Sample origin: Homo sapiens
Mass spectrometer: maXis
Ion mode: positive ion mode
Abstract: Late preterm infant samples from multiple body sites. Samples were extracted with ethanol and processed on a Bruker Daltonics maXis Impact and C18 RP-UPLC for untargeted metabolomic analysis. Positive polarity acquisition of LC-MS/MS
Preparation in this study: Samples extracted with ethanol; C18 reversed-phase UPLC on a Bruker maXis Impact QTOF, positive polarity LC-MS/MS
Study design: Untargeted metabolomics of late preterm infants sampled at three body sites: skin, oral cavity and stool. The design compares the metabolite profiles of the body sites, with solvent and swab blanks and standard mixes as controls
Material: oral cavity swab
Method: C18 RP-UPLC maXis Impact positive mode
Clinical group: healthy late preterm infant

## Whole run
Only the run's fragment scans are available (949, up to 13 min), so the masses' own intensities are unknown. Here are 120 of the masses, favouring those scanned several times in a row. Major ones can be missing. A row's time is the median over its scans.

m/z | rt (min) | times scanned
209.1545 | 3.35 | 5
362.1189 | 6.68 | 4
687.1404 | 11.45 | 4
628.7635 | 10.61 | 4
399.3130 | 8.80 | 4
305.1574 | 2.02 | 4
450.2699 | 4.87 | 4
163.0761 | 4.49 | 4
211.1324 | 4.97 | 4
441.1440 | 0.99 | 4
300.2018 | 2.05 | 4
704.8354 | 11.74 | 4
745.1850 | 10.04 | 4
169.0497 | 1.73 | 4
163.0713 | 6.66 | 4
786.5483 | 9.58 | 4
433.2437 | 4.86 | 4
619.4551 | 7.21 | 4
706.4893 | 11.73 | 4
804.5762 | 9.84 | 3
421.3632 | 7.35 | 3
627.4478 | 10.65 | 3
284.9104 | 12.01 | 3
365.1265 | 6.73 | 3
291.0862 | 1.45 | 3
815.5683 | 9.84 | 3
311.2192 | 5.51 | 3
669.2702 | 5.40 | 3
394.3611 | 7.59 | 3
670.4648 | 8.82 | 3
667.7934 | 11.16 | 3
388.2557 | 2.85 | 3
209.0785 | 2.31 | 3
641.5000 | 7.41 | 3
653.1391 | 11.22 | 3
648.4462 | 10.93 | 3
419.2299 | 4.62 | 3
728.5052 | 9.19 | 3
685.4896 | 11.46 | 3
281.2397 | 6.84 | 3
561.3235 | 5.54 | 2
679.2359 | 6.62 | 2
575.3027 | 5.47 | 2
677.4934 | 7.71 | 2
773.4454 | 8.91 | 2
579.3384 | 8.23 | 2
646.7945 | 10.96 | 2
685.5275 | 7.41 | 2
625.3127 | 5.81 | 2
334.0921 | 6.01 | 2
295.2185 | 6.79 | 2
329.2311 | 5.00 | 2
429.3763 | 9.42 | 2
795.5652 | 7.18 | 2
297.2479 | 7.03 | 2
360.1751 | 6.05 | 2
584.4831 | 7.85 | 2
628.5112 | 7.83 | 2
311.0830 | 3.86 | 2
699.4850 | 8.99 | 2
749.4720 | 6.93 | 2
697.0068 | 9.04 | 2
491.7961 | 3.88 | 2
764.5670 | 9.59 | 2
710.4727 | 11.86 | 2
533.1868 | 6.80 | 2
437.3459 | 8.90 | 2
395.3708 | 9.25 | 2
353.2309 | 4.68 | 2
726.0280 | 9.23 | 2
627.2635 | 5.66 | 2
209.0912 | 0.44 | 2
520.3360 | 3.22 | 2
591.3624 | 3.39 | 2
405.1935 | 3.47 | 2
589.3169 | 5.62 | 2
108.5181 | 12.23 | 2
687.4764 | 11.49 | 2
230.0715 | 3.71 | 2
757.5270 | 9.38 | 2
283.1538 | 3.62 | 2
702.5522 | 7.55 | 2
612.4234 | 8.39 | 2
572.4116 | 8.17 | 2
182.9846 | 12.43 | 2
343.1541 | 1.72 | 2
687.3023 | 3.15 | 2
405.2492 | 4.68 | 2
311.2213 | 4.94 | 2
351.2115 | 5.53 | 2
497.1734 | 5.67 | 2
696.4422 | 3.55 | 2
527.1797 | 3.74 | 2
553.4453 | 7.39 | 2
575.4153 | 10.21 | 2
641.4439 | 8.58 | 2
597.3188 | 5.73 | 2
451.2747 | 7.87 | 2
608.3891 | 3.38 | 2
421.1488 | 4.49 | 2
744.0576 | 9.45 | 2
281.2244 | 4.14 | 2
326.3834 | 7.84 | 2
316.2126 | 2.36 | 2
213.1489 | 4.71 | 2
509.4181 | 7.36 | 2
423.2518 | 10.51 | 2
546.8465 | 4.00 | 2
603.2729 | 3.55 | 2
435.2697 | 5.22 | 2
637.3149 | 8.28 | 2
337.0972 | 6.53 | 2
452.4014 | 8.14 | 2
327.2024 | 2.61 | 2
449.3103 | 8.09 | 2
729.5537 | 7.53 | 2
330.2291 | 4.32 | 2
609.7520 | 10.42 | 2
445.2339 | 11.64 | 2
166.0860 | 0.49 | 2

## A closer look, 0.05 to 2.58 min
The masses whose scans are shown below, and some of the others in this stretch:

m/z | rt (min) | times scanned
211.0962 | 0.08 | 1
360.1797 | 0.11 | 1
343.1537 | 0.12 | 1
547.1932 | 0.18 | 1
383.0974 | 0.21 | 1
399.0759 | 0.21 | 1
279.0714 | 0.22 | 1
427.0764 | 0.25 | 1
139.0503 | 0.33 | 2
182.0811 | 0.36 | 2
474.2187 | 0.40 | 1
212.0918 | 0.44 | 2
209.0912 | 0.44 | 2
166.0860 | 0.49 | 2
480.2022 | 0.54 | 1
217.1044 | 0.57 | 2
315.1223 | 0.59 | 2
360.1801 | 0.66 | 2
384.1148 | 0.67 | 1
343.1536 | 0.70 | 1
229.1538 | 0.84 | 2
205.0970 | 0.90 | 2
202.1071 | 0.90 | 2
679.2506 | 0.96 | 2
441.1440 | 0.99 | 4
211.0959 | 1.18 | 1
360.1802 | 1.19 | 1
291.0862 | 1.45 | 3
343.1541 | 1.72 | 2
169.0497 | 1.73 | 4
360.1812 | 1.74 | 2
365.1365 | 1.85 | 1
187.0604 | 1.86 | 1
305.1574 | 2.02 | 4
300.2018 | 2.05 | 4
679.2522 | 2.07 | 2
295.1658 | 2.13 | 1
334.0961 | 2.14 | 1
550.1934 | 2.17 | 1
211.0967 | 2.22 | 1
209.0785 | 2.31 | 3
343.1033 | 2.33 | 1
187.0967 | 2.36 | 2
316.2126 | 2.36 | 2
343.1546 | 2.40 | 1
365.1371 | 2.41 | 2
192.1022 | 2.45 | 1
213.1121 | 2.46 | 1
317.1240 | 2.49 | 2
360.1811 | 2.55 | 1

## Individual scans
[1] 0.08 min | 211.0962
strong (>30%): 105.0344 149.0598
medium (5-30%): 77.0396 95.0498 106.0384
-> Likely 2-(2-Hydroxyethoxy)ethyl benzoate, O=C(OCCOCCO)c1ccccc1 (C11H14O4, [M+H]+). Estimated probability 0.75. Likely class: Benzene and substituted derivatives.
Structure candidates for C11H14O4 [M+H]+, most likely first: 75% 2-(2-Hydroxyethoxy)ethyl benzoate, O=C(OCCOCCO)c1ccccc1 | 25% something else
Assigned peaks: 77.0396: C6H5+ phenyl | 95.0498: C6H7O+ | 105.0344: C7H5O+ benzoyl | 149.0598: C9H9O2+ (C2H6O2 lost)

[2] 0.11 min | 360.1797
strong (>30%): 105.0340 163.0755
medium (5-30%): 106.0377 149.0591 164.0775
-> [M+NH4]+ of C20H22O5; best candidate, uncertain: Di(propylene glycol) dibenzoate, CC(COCC(C)OC(=O)c1ccccc1)OC(=O)c1ccccc1. Estimated probability 0.63. Likely class: Benzene and substituted derivatives.
Structure candidates for C20H22O5 [M+NH4]+, most likely first: 63% Di(propylene glycol) dibenzoate, CC(COCC(C)OC(=O)c1ccccc1)OC(=O)c1ccccc1 | 14% 2-(2-benzoyloxypropoxy)propyl benzoate, CC(COC(=O)c1ccccc1)OCC(C)OC(=O)c1ccccc1 | 6% 2-(1-benzoyloxypropan-2-yloxy)propyl benzoate, CC(COC(=O)c1ccccc1)OC(C)COC(=O)c1ccccc1 | 4% 3-(3-benzoyloxypropoxy)propyl benzoate, O=C(OCCCOCCCOC(=O)c1ccccc1)c1ccccc1 | 13% something else
Assigned peaks: 105.0340: C7H5O+ | 149.0591: C9H9O2+ | 163.0755: C10H11O2+

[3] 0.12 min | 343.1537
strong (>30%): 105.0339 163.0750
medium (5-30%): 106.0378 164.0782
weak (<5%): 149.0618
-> Elutes with scan 2, and the two masses fit one molecule, C20H22O5, as [M+NH4]+ there and [M+H]+ here. [M+H]+ of C20H22O5; best candidate, uncertain: Di(propylene glycol) dibenzoate, CC(COCC(C)OC(=O)c1ccccc1)OC(=O)c1ccccc1. Estimated probability 0.61. Likely class: Benzene and substituted derivatives.
Structure candidates for C20H22O5 [M+H]+, most likely first: 61% Di(propylene glycol) dibenzoate, CC(COCC(C)OC(=O)c1ccccc1)OC(=O)c1ccccc1 | 11% 2-(2-benzoyloxypropoxy)propyl benzoate, CC(COC(=O)c1ccccc1)OCC(C)OC(=O)c1ccccc1 | 10% 3-(3-benzoyloxypropoxy)propyl benzoate, O=C(OCCCOCCCOC(=O)c1ccccc1)c1ccccc1 | 9% 2-(1-benzoyloxypropan-2-yloxy)propyl benzoate, CC(COC(=O)c1ccccc1)OC(C)COC(=O)c1ccccc1 | 9% something else
Assigned peaks: 105.0339: C7H5O+ | 163.0750: C10H11O2+

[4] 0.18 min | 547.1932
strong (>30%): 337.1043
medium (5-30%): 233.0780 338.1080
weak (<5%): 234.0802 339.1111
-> Formula candidates: C26H31N2O11+, score 0.10. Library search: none.

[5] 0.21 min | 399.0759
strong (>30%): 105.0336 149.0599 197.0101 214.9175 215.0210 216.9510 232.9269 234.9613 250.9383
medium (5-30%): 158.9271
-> Reads as calcium adduct ion (CaC13H24O9Cl+). Estimated probability 0.63.

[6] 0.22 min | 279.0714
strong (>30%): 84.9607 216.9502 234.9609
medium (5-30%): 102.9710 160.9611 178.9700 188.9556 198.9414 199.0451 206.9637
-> Reads as metal adduct ion. Estimated probability 0.58.

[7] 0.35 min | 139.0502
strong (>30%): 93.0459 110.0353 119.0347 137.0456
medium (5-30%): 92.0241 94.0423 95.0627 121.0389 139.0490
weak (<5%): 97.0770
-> Likely formula C6H6N2O2 ([M+H]+, ion C6H7N2O2+). Much of the strong signal is not assigned to this ion.

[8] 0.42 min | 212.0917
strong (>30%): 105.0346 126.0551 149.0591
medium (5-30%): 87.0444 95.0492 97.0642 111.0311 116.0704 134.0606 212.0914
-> Composition C10H14NO4+; not identified further. A better scan would help confirm this. Estimated probability 0.97.
Structure candidates for C10H13NO4 [M+H]+, most likely first: 24% 4-(3-hydroxy-2-methyl-4-oxo-1-pyridinyl)butanoic acid, Cc1c(O)c(=O)ccn1CCCC(=O)O | 76% something else
Assigned peaks: 87.0444: C4H7O2+ | 95.0492: C6H7O+ | 97.0642: C6H9O+ | 105.0346: C7H5O+ | 116.0704: C5H10NO2+ (C5H4O2 lost) | 126.0551: C6H8NO2+ (C4H6O2 lost) | 134.0606: C8H8NO+ (C2H6O3 lost) | 149.0591: C9H9O2+ (CH5NO2 lost) | 212.0914: precursor

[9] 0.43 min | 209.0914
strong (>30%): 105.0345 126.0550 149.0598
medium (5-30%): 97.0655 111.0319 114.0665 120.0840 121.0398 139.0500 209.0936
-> Composition C10H13N2O3+; not identified further. Estimated probability 0.98.
Assigned peaks: 97.0655: C6H9O+ | 105.0345: C7H5O+ | 121.0398: C6H5N2O+ (C4H8O2 lost) | 126.0550: C6H8NO2+ (C4H5NO lost) | 139.0500: C6H7N2O2+ (C4H6O lost) | 149.0598: C9H9O2+ (CH4N2O lost) | 209.0936: precursor

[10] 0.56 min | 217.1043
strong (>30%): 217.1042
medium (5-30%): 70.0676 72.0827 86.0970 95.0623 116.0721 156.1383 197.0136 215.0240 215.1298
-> Small ions: 116.0721 C5H10NO2+, 95.0623 C5H7N2+, 86.0970 C5H12N+, 72.0827 C4H10N+. No formula scored well. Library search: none.

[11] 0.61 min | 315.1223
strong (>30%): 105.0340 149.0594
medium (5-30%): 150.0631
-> Likely Diethylene glycol dibenzoate, O=C(OCCOCCOC(=O)c1ccccc1)c1ccccc1 (C18H18O5, [M+H]+). A better scan would help confirm this. Estimated probability 0.83.
Structure candidates for C18H18O5 [M+H]+, most likely first: 83% Diethylene glycol dibenzoate, O=C(OCCOCCOC(=O)c1ccccc1)c1ccccc1 | 17% something else
Assigned peaks: 105.0340: C7H5O+ benzoyl | 149.0594: C9H9O2+

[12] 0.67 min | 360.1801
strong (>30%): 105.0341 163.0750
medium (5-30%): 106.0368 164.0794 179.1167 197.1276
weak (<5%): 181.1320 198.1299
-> [M+NH4]+ of C20H22O5; best candidate, uncertain: Di(propylene glycol) dibenzoate, CC(COCC(C)OC(=O)c1ccccc1)OC(=O)c1ccccc1. Estimated probability 0.61. Likely class: Benzene and substituted derivatives.
Structure candidates for C20H22O5 [M+NH4]+, most likely first: 61% Di(propylene glycol) dibenzoate, CC(COCC(C)OC(=O)c1ccccc1)OC(=O)c1ccccc1 | 14% 2-(2-benzoyloxypropoxy)propyl benzoate, CC(COC(=O)c1ccccc1)OCC(C)OC(=O)c1ccccc1 | 6% 2-(1-benzoyloxypropan-2-yloxy)propyl benzoate, CC(COC(=O)c1ccccc1)OC(C)COC(=O)c1ccccc1 | 4% 3-(3-benzoyloxypropoxy)propyl benzoate, O=C(OCCCOCCCOC(=O)c1ccccc1)c1ccccc1 | 15% something else
Assigned peaks: 105.0341: C7H5O+ | 163.0750: C10H11O2+

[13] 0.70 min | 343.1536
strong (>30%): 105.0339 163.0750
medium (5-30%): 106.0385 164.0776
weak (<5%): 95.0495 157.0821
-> Appears at about the same time as scan 12, and the two masses fit one molecule, C20H22O5, as [M+NH4]+ there and [M+H]+ here. [M+H]+ of C20H22O5; best candidate, uncertain: Di(propylene glycol) dibenzoate, CC(COCC(C)OC(=O)c1ccccc1)OC(=O)c1ccccc1. Estimated probability 0.60. Likely class: Benzene and substituted derivatives.
Structure candidates for C20H22O5 [M+H]+, most likely first: 60% Di(propylene glycol) dibenzoate, CC(COCC(C)OC(=O)c1ccccc1)OC(=O)c1ccccc1 | 11% 2-(2-benzoyloxypropoxy)propyl benzoate, CC(COC(=O)c1ccccc1)OCC(C)OC(=O)c1ccccc1 | 10% 3-(3-benzoyloxypropoxy)propyl benzoate, O=C(OCCCOCCCOC(=O)c1ccccc1)c1ccccc1 | 9% 2-(1-benzoyloxypropan-2-yloxy)propyl benzoate, CC(COC(=O)c1ccccc1)OC(C)COC(=O)c1ccccc1 | 10% something else
Assigned peaks: 105.0339: C7H5O+ | 163.0750: C10H11O2+

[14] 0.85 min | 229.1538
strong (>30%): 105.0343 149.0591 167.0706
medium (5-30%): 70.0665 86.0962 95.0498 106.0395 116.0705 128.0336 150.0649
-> Best ion formula, uncertain: C11H21N2O3+. Much of the strong signal is not assigned to this ion.

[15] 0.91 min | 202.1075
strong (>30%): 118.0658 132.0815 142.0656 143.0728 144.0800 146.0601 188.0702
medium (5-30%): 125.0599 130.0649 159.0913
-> Formula candidates: C9H16NO4+, score 0.59. Assuming C9H16NO4+: assigned ions: 143.0728 C7H11O3+, 130.0649 C9H8N+, 125.0599 C7H9O2+, 118.0658 C8H8N+. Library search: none.

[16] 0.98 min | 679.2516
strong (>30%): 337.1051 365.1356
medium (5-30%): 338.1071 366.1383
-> Formula candidates: C33H44O13P+, score 0.19; C29H43O18+, score 0.09. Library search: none.

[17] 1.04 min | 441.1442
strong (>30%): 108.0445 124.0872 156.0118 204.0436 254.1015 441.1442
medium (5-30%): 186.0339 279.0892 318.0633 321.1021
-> Likely Cc1cc(C)nc(NS(=O)(=O)c2ccc(NC3OC(CO)C(O)C(O)C3O)cc2)n1 (C18H24N4O7S, [M+H]+). Estimated probability 0.76. Likely class: Benzene and substituted derivatives.
Structure candidates for C18H24N4O7S [M+H]+, most likely first: 76% Cc1cc(C)nc(NS(=O)(=O)c2ccc(NC3OC(CO)C(O)C(O)C3O)cc2)n1 | 24% something else
Assigned peaks: 108.0445: C6H6NO+ | 124.0872: C6H10N3+ | 156.0118: C6H6NO2S+ | 441.1442: precursor

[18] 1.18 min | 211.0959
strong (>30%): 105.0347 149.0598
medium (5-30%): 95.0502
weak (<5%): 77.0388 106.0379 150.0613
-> Likely 2-(2-Hydroxyethoxy)ethyl benzoate, O=C(OCCOCCO)c1ccccc1 (C11H14O4, [M+H]+). Estimated probability 0.75. Likely class: Benzene and substituted derivatives.
Structure candidates for C11H14O4 [M+H]+, most likely first: 75% 2-(2-Hydroxyethoxy)ethyl benzoate, O=C(OCCOCCO)c1ccccc1 | 25% something else
Assigned peaks: 95.0502: C6H7O+ | 105.0347: C7H5O+ benzoyl | 149.0598: C9H9O2+ (C2H6O2 lost)

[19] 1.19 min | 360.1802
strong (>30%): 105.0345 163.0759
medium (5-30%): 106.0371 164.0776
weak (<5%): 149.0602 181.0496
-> [M+NH4]+ of C20H22O5; best candidate, uncertain: Di(propylene glycol) dibenzoate, CC(COCC(C)OC(=O)c1ccccc1)OC(=O)c1ccccc1. Estimated probability 0.63. Likely class: Benzene and substituted derivatives.
Structure candidates for C20H22O5 [M+NH4]+, most likely first: 63% Di(propylene glycol) dibenzoate, CC(COCC(C)OC(=O)c1ccccc1)OC(=O)c1ccccc1 | 14% 2-(2-benzoyloxypropoxy)propyl benzoate, CC(COC(=O)c1ccccc1)OCC(C)OC(=O)c1ccccc1 | 6% 2-(1-benzoyloxypropan-2-yloxy)propyl benzoate, CC(COC(=O)c1ccccc1)OC(C)COC(=O)c1ccccc1 | 4% 3-(3-benzoyloxypropoxy)propyl benzoate, O=C(OCCCOCCCOC(=O)c1ccccc1)c1ccccc1 | 13% something else
Assigned peaks: 105.0345: C7H5O+ | 149.0602: C9H9O2+ | 163.0759: C10H11O2+

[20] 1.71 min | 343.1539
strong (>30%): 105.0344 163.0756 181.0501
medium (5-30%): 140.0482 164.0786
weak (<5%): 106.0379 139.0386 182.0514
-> [M+H]+ of C20H22O5; best candidate, uncertain: Di(propylene glycol) dibenzoate, CC(COCC(C)OC(=O)c1ccccc1)OC(=O)c1ccccc1. Estimated probability 0.59. Likely class: Benzene and substituted derivatives.
Structure candidates for C20H22O5 [M+H]+, most likely first: 59% Di(propylene glycol) dibenzoate, CC(COCC(C)OC(=O)c1ccccc1)OC(=O)c1ccccc1 | 11% 2-(2-benzoyloxypropoxy)propyl benzoate, CC(COC(=O)c1ccccc1)OCC(C)OC(=O)c1ccccc1 | 10% 3-(3-benzoyloxypropoxy)propyl benzoate, O=C(OCCCOCCCOC(=O)c1ccccc1)c1ccccc1 | 9% 2-(1-benzoyloxypropan-2-yloxy)propyl benzoate, CC(COC(=O)c1ccccc1)OC(C)COC(=O)c1ccccc1 | 11% something else
Assigned peaks: 105.0344: C7H5O+ | 163.0756: C10H11O2+ | 181.0501: C9H9O4+

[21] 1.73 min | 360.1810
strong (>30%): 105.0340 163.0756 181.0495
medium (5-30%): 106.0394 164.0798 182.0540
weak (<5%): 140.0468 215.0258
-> Elutes with scan 20, and the two masses fit one molecule, C20H22O5, as [M+H]+ there and [M+NH4]+ here. [M+NH4]+ of C20H22O5; best candidate, uncertain: Di(propylene glycol) dibenzoate, CC(COCC(C)OC(=O)c1ccccc1)OC(=O)c1ccccc1. Estimated probability 0.60. Likely class: Benzene and substituted derivatives.
Structure candidates for C20H22O5 [M+NH4]+, most likely first: 60% Di(propylene glycol) dibenzoate, CC(COCC(C)OC(=O)c1ccccc1)OC(=O)c1ccccc1 | 14% 2-(2-benzoyloxypropoxy)propyl benzoate, CC(COC(=O)c1ccccc1)OCC(C)OC(=O)c1ccccc1 | 6% 2-(1-benzoyloxypropan-2-yloxy)propyl benzoate, CC(COC(=O)c1ccccc1)OC(C)COC(=O)c1ccccc1 | 4% 3-(3-benzoyloxypropoxy)propyl benzoate, O=C(OCCCOCCCOC(=O)c1ccccc1)c1ccccc1 | 16% something else
Assigned peaks: 105.0340: C7H5O+ | 163.0756: C10H11O2+ | 181.0495: C9H9O4+

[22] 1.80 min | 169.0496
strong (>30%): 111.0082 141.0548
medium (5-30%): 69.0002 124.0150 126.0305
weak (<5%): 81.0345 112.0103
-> [M+H]+ of C8H8O4; best candidate, uncertain: 2,6-Dimethoxyquinone, COC1=CC(=O)C=C(OC)C1=O. Estimated probability 0.60. Likely class: Organooxygen compounds.
Structure candidates for C8H8O4 [M+H]+, most likely first: 60% 2,6-Dimethoxyquinone, COC1=CC(=O)C=C(OC)C1=O | 14% 2,5-Dimethoxy-1,4-benzoquinone, COC1=CC(=O)C(OC)=CC1=O | 5% 4,5-dimethoxycyclohexa-3,5-diene-1,2-dione, COC1=CC(=O)C(=O)C=C1OC | 4% 3,5-dimethoxycyclohexa-3,5-diene-1,2-dione, COC1=CC(=O)C(=O)C(OC)=C1 | 17% something else
Assigned peaks: 81.0345: C5H5O+ (C3H4O3 lost) | 111.0082: C5H3O3+ (C3H6O lost) | 141.0548: C7H9O3+ (CO lost)

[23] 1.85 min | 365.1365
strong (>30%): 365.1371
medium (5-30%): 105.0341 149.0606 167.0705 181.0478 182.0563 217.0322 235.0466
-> Best ion formula, uncertain: C20H22NaO5+. A better scan would help confirm this. Estimated probability 0.73.
Assigned peaks: 105.0341: C7H5O+ | 149.0606: C9H9O2+ | 181.0478: C7H10NaO4+ | 365.1371: precursor

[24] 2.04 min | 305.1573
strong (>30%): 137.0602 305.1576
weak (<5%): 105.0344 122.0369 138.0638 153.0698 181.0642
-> Likely Hexaethylene glycol, OCCOCCOCCOCCOCCOCCO (C12H26O7, [M+Na]+). This ion alone may not settle the call. Estimated probability 0.80.
Assigned peaks: 137.0602: C8H9O2+ | 305.1576: precursor

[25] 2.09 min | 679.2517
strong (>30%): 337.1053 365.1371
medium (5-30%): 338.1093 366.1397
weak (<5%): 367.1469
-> Formula candidates: C40H39O10+, score 0.12. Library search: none.

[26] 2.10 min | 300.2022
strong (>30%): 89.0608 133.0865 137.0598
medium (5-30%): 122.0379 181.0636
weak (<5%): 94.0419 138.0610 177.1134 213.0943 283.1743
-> Elutes with scan 24, and the two masses fit one molecule, C12H26O7, as [M+Na]+ there and [M+NH4]+ here. Likely Hexaethylene glycol, OCCOCCOCCOCCOCCOCCO (C12H26O7, [M+NH4]+). Estimated probability 0.85. Likely class: Organooxygen compounds.
Structure candidates for C12H26O7 [M+NH4]+, most likely first: 85% Hexaethylene glycol, OCCOCCOCCOCCOCCOCCO | 15% something else
Assigned peaks: 89.0608: C4H9O2+ | 133.0865: C6H13O3+ | 137.0598: C8H9O2+

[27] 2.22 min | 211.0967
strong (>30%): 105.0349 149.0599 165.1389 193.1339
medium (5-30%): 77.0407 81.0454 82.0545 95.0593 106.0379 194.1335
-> [M+H]+ of C11H14O4; best candidate, uncertain: 2-(2-Hydroxyethoxy)ethyl benzoate, O=C(OCCOCCO)c1ccccc1.

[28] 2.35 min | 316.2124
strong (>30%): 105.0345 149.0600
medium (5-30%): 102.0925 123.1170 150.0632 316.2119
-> Likely formula C16H29NO5 ([M+H]+, ion C16H30NO5+). A better scan would help confirm this. Estimated probability 0.84.
Structure candidates for C16H29NO5 [M+H]+, most likely first: 9% COC(=O)CCC(=O)OCCN1C(C)(C)CC(O)CC1(C)C | 3% CC1(C)CC(OC(=O)CCCC(=O)O)CC(C)(C)N1CCO (in silico) | 88% something else
Assigned peaks: 102.0925: C5H12NO+ | 105.0345: C7H5O+ | 123.1170: C9H15+ | 149.0600: C9H9O2+ | 316.2119: precursor

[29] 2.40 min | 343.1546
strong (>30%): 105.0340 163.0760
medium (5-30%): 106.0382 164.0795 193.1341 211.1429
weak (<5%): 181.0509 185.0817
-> [M+H]+ of C20H22O5; best candidate, uncertain: Di(propylene glycol) dibenzoate, CC(COCC(C)OC(=O)c1ccccc1)OC(=O)c1ccccc1. Estimated probability 0.59. Likely class: Benzene and substituted derivatives.
Structure candidates for C20H22O5 [M+H]+, most likely first: 59% Di(propylene glycol) dibenzoate, CC(COCC(C)OC(=O)c1ccccc1)OC(=O)c1ccccc1 | 11% 2-(2-benzoyloxypropoxy)propyl benzoate, CC(COC(=O)c1ccccc1)OCC(C)OC(=O)c1ccccc1 | 10% 3-(3-benzoyloxypropoxy)propyl benzoate, O=C(OCCCOCCCOC(=O)c1ccccc1)c1ccccc1 | 9% 2-(1-benzoyloxypropan-2-yloxy)propyl benzoate, CC(COC(=O)c1ccccc1)OC(C)COC(=O)c1ccccc1 | 11% something else
Assigned peaks: 105.0340: C7H5O+ | 163.0760: C10H11O2+ | 181.0509: C9H9O4+

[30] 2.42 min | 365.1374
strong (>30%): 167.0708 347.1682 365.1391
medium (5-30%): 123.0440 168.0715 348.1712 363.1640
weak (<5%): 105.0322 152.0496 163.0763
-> Best ion formula, uncertain: C20H22NaO5+. This ion alone may not settle the call.

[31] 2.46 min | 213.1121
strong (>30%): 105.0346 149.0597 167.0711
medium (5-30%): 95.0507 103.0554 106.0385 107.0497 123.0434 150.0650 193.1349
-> Likely formula C11H16O4 ([M+H]+, ion C11H17O4+). Estimated probability 0.85.
Structure candidates for C11H16O4 [M+H]+, most likely first: 11% 4-(3-hydroxypropyl)-2,6-dimethoxyphenol, COc1cc(CCCO)cc(OC)c1O | 4% 2-[2-hydroxyethoxy(phenyl)methoxy]ethanol, OCCOC(OCCO)c1ccccc1 | 85% something else
Assigned peaks: 95.0507: C6H7O+ | 103.0554: C8H7+ | 105.0346: C7H5O+ | 107.0497: C7H7O+ | 123.0434: C7H7O2+ (C4H10O2 lost) | 149.0597: C9H9O2+ | 167.0711: C9H11O3+ (C2H6O lost)

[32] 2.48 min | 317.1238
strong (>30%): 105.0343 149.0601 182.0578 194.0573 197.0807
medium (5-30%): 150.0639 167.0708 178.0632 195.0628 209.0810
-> Best ion formula, uncertain: C14H21O8+. This spectrum alone may not be enough to confirm it. Estimated probability 0.66.
Assigned peaks: 105.0343: C7H5O+ | 149.0601: C9H9O2+ | 167.0708: C9H11O3+ | 197.0807: C10H13O4+ | 209.0810: C11H13O4+

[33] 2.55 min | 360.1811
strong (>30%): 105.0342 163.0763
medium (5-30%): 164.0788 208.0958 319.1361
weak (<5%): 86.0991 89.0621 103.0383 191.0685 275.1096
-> [M+NH4]+ of C20H22O5; best candidate, uncertain: Di(propylene glycol) dibenzoate, CC(COCC(C)OC(=O)c1ccccc1)OC(=O)c1ccccc1. Estimated probability 0.61. Likely class: Benzene and substituted derivatives.
Structure candidates for C20H22O5 [M+NH4]+, most likely first: 61% Di(propylene glycol) dibenzoate, CC(COCC(C)OC(=O)c1ccccc1)OC(=O)c1ccccc1 | 14% 2-(2-benzoyloxypropoxy)propyl benzoate, CC(COC(=O)c1ccccc1)OCC(C)OC(=O)c1ccccc1 | 6% 2-(1-benzoyloxypropan-2-yloxy)propyl benzoate, CC(COC(=O)c1ccccc1)OC(C)COC(=O)c1ccccc1 | 4% 3-(3-benzoyloxypropoxy)propyl benzoate, O=C(OCCCOCCCOC(=O)c1ccccc1)c1ccccc1 | 15% something else
Assigned peaks: 105.0342: C7H5O+ | 163.0763: C10H11O2+ | 208.0958: C11H14NO3+ | 275.1096: C19H15O2+

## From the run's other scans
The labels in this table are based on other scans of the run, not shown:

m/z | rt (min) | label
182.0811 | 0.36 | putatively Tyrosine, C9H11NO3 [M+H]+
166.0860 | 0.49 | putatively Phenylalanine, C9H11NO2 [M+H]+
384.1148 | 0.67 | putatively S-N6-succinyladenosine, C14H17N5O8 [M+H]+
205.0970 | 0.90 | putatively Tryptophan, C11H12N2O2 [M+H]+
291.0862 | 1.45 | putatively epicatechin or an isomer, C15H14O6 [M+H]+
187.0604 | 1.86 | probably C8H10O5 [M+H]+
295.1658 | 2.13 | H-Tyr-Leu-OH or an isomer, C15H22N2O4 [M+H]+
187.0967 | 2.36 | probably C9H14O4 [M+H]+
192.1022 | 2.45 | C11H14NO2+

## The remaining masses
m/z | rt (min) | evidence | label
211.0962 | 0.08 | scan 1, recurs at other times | likely 2-(2-Hydroxyethoxy)ethyl benzoate, C11H14O4 [M+H]+, usually a lab contaminant (perhaps background, or a peak's tail)
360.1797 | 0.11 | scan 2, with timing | probably [M+NH4]+ of the molecule that gives 343.1537 (tentatively Di(propylene glycol) dibenzoate), usually a lab contaminant
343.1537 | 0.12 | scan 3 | tentatively Di(propylene glycol) dibenzoate, C20H22O5 [M+H]+, usually a lab contaminant
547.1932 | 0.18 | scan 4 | unlabelled
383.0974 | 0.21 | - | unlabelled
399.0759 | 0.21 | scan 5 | probably a calcium adduct ion
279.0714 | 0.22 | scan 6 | probably a metal adduct ion
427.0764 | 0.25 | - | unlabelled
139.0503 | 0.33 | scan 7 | probably C6H6N2O2 [M+H]+ (the spectrum may be mixed)
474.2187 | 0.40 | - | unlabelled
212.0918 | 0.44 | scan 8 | probably C10H14NO4+
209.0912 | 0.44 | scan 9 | C10H13N2O3+
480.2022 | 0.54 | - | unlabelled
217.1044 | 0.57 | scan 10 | unlabelled
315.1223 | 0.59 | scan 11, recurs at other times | likely Diethylene glycol dibenzoate, C18H18O5 [M+H]+, usually a lab contaminant (perhaps background, or a peak's tail)
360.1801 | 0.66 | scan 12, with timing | probably [M+NH4]+ of the molecule that gives 343.1536 (tentatively Di(propylene glycol) dibenzoate), usually a lab contaminant
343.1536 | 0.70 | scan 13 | tentatively Di(propylene glycol) dibenzoate, C20H22O5 [M+H]+, usually a lab contaminant
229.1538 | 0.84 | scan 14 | tentatively C11H21N2O3+ (the spectrum may be mixed)
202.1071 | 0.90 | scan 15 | unlabelled
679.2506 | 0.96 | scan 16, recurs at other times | unlabelled (perhaps background, or a peak's tail)
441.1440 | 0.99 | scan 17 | likely Cc1cc(C)nc(NS(=O)(=O)c2ccc(NC3OC(CO)C(O)C(O)C3O)cc2)n1, C18H24N4O7S [M+H]+
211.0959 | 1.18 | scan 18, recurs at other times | likely 2-(2-Hydroxyethoxy)ethyl benzoate, C11H14O4 [M+H]+, usually a lab contaminant (perhaps background, or a peak's tail)
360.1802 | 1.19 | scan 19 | tentatively Di(propylene glycol) dibenzoate, C20H22O5 [M+NH4]+, usually a lab contaminant
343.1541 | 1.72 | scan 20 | tentatively Di(propylene glycol) dibenzoate, C20H22O5 [M+H]+, usually a lab contaminant
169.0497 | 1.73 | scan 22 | tentatively 2,6-Dimethoxyquinone, C8H8O4 [M+H]+
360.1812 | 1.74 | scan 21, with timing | probably [M+NH4]+ of the molecule that gives 343.1541 (tentatively Di(propylene glycol) dibenzoate), usually a lab contaminant
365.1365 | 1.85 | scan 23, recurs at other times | tentatively C20H22NaO5+ (perhaps background, or a peak's tail)
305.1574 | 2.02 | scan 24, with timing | probably [M+Na]+ of the molecule that gives 300.2018 (likely Hexaethylene glycol), usually a lab contaminant
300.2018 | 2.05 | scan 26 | likely Hexaethylene glycol, C12H26O7 [M+NH4]+, usually a lab contaminant
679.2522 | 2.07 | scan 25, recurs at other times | unlabelled (perhaps background, or a peak's tail)
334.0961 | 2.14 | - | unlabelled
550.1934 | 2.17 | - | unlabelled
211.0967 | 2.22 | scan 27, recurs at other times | tentatively 2-(2-Hydroxyethoxy)ethyl benzoate, C11H14O4 [M+H]+, usually a lab contaminant (perhaps background, or a peak's tail)
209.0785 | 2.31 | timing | probably [M+Na]+ of the molecule that gives 187.0967 (C9H14O4)
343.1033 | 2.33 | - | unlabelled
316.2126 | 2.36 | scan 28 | probably C16H29NO5 [M+H]+
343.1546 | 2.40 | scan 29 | tentatively Di(propylene glycol) dibenzoate, C20H22O5 [M+H]+, usually a lab contaminant
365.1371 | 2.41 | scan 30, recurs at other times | tentatively C20H22NaO5+ (perhaps background, or a peak's tail)
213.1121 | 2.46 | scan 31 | probably C11H16O4 [M+H]+
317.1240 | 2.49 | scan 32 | tentatively C14H21O8+
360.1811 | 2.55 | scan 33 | tentatively Di(propylene glycol) dibenzoate, C20H22O5 [M+NH4]+, usually a lab contaminant

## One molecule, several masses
- At 0.12 min, 2 masses probably come from one molecule, tentatively Di(propylene glycol) dibenzoate (C20H22O5), usually a lab contaminant: 343.1537 [M+H]+ and 360.1797 [M+NH4]+.
- At 0.70 min, 2 masses probably come from one molecule, tentatively Di(propylene glycol) dibenzoate (C20H22O5), usually a lab contaminant: 343.1536 [M+H]+ and 360.1801 [M+NH4]+.
- At 1.72 min, 2 masses probably come from one molecule, tentatively Di(propylene glycol) dibenzoate (C20H22O5), usually a lab contaminant: 343.1541 [M+H]+ and 360.1812 [M+NH4]+.
- At 2.05 min, 2 masses probably come from one molecule, likely Hexaethylene glycol (C12H26O7), usually a lab contaminant: 300.2018 [M+NH4]+ and 305.1574 [M+Na]+.
- At 2.36 min, 2 masses probably come from one molecule, C9H14O4: 187.0967 [M+H]+ and 209.0785 [M+Na]+.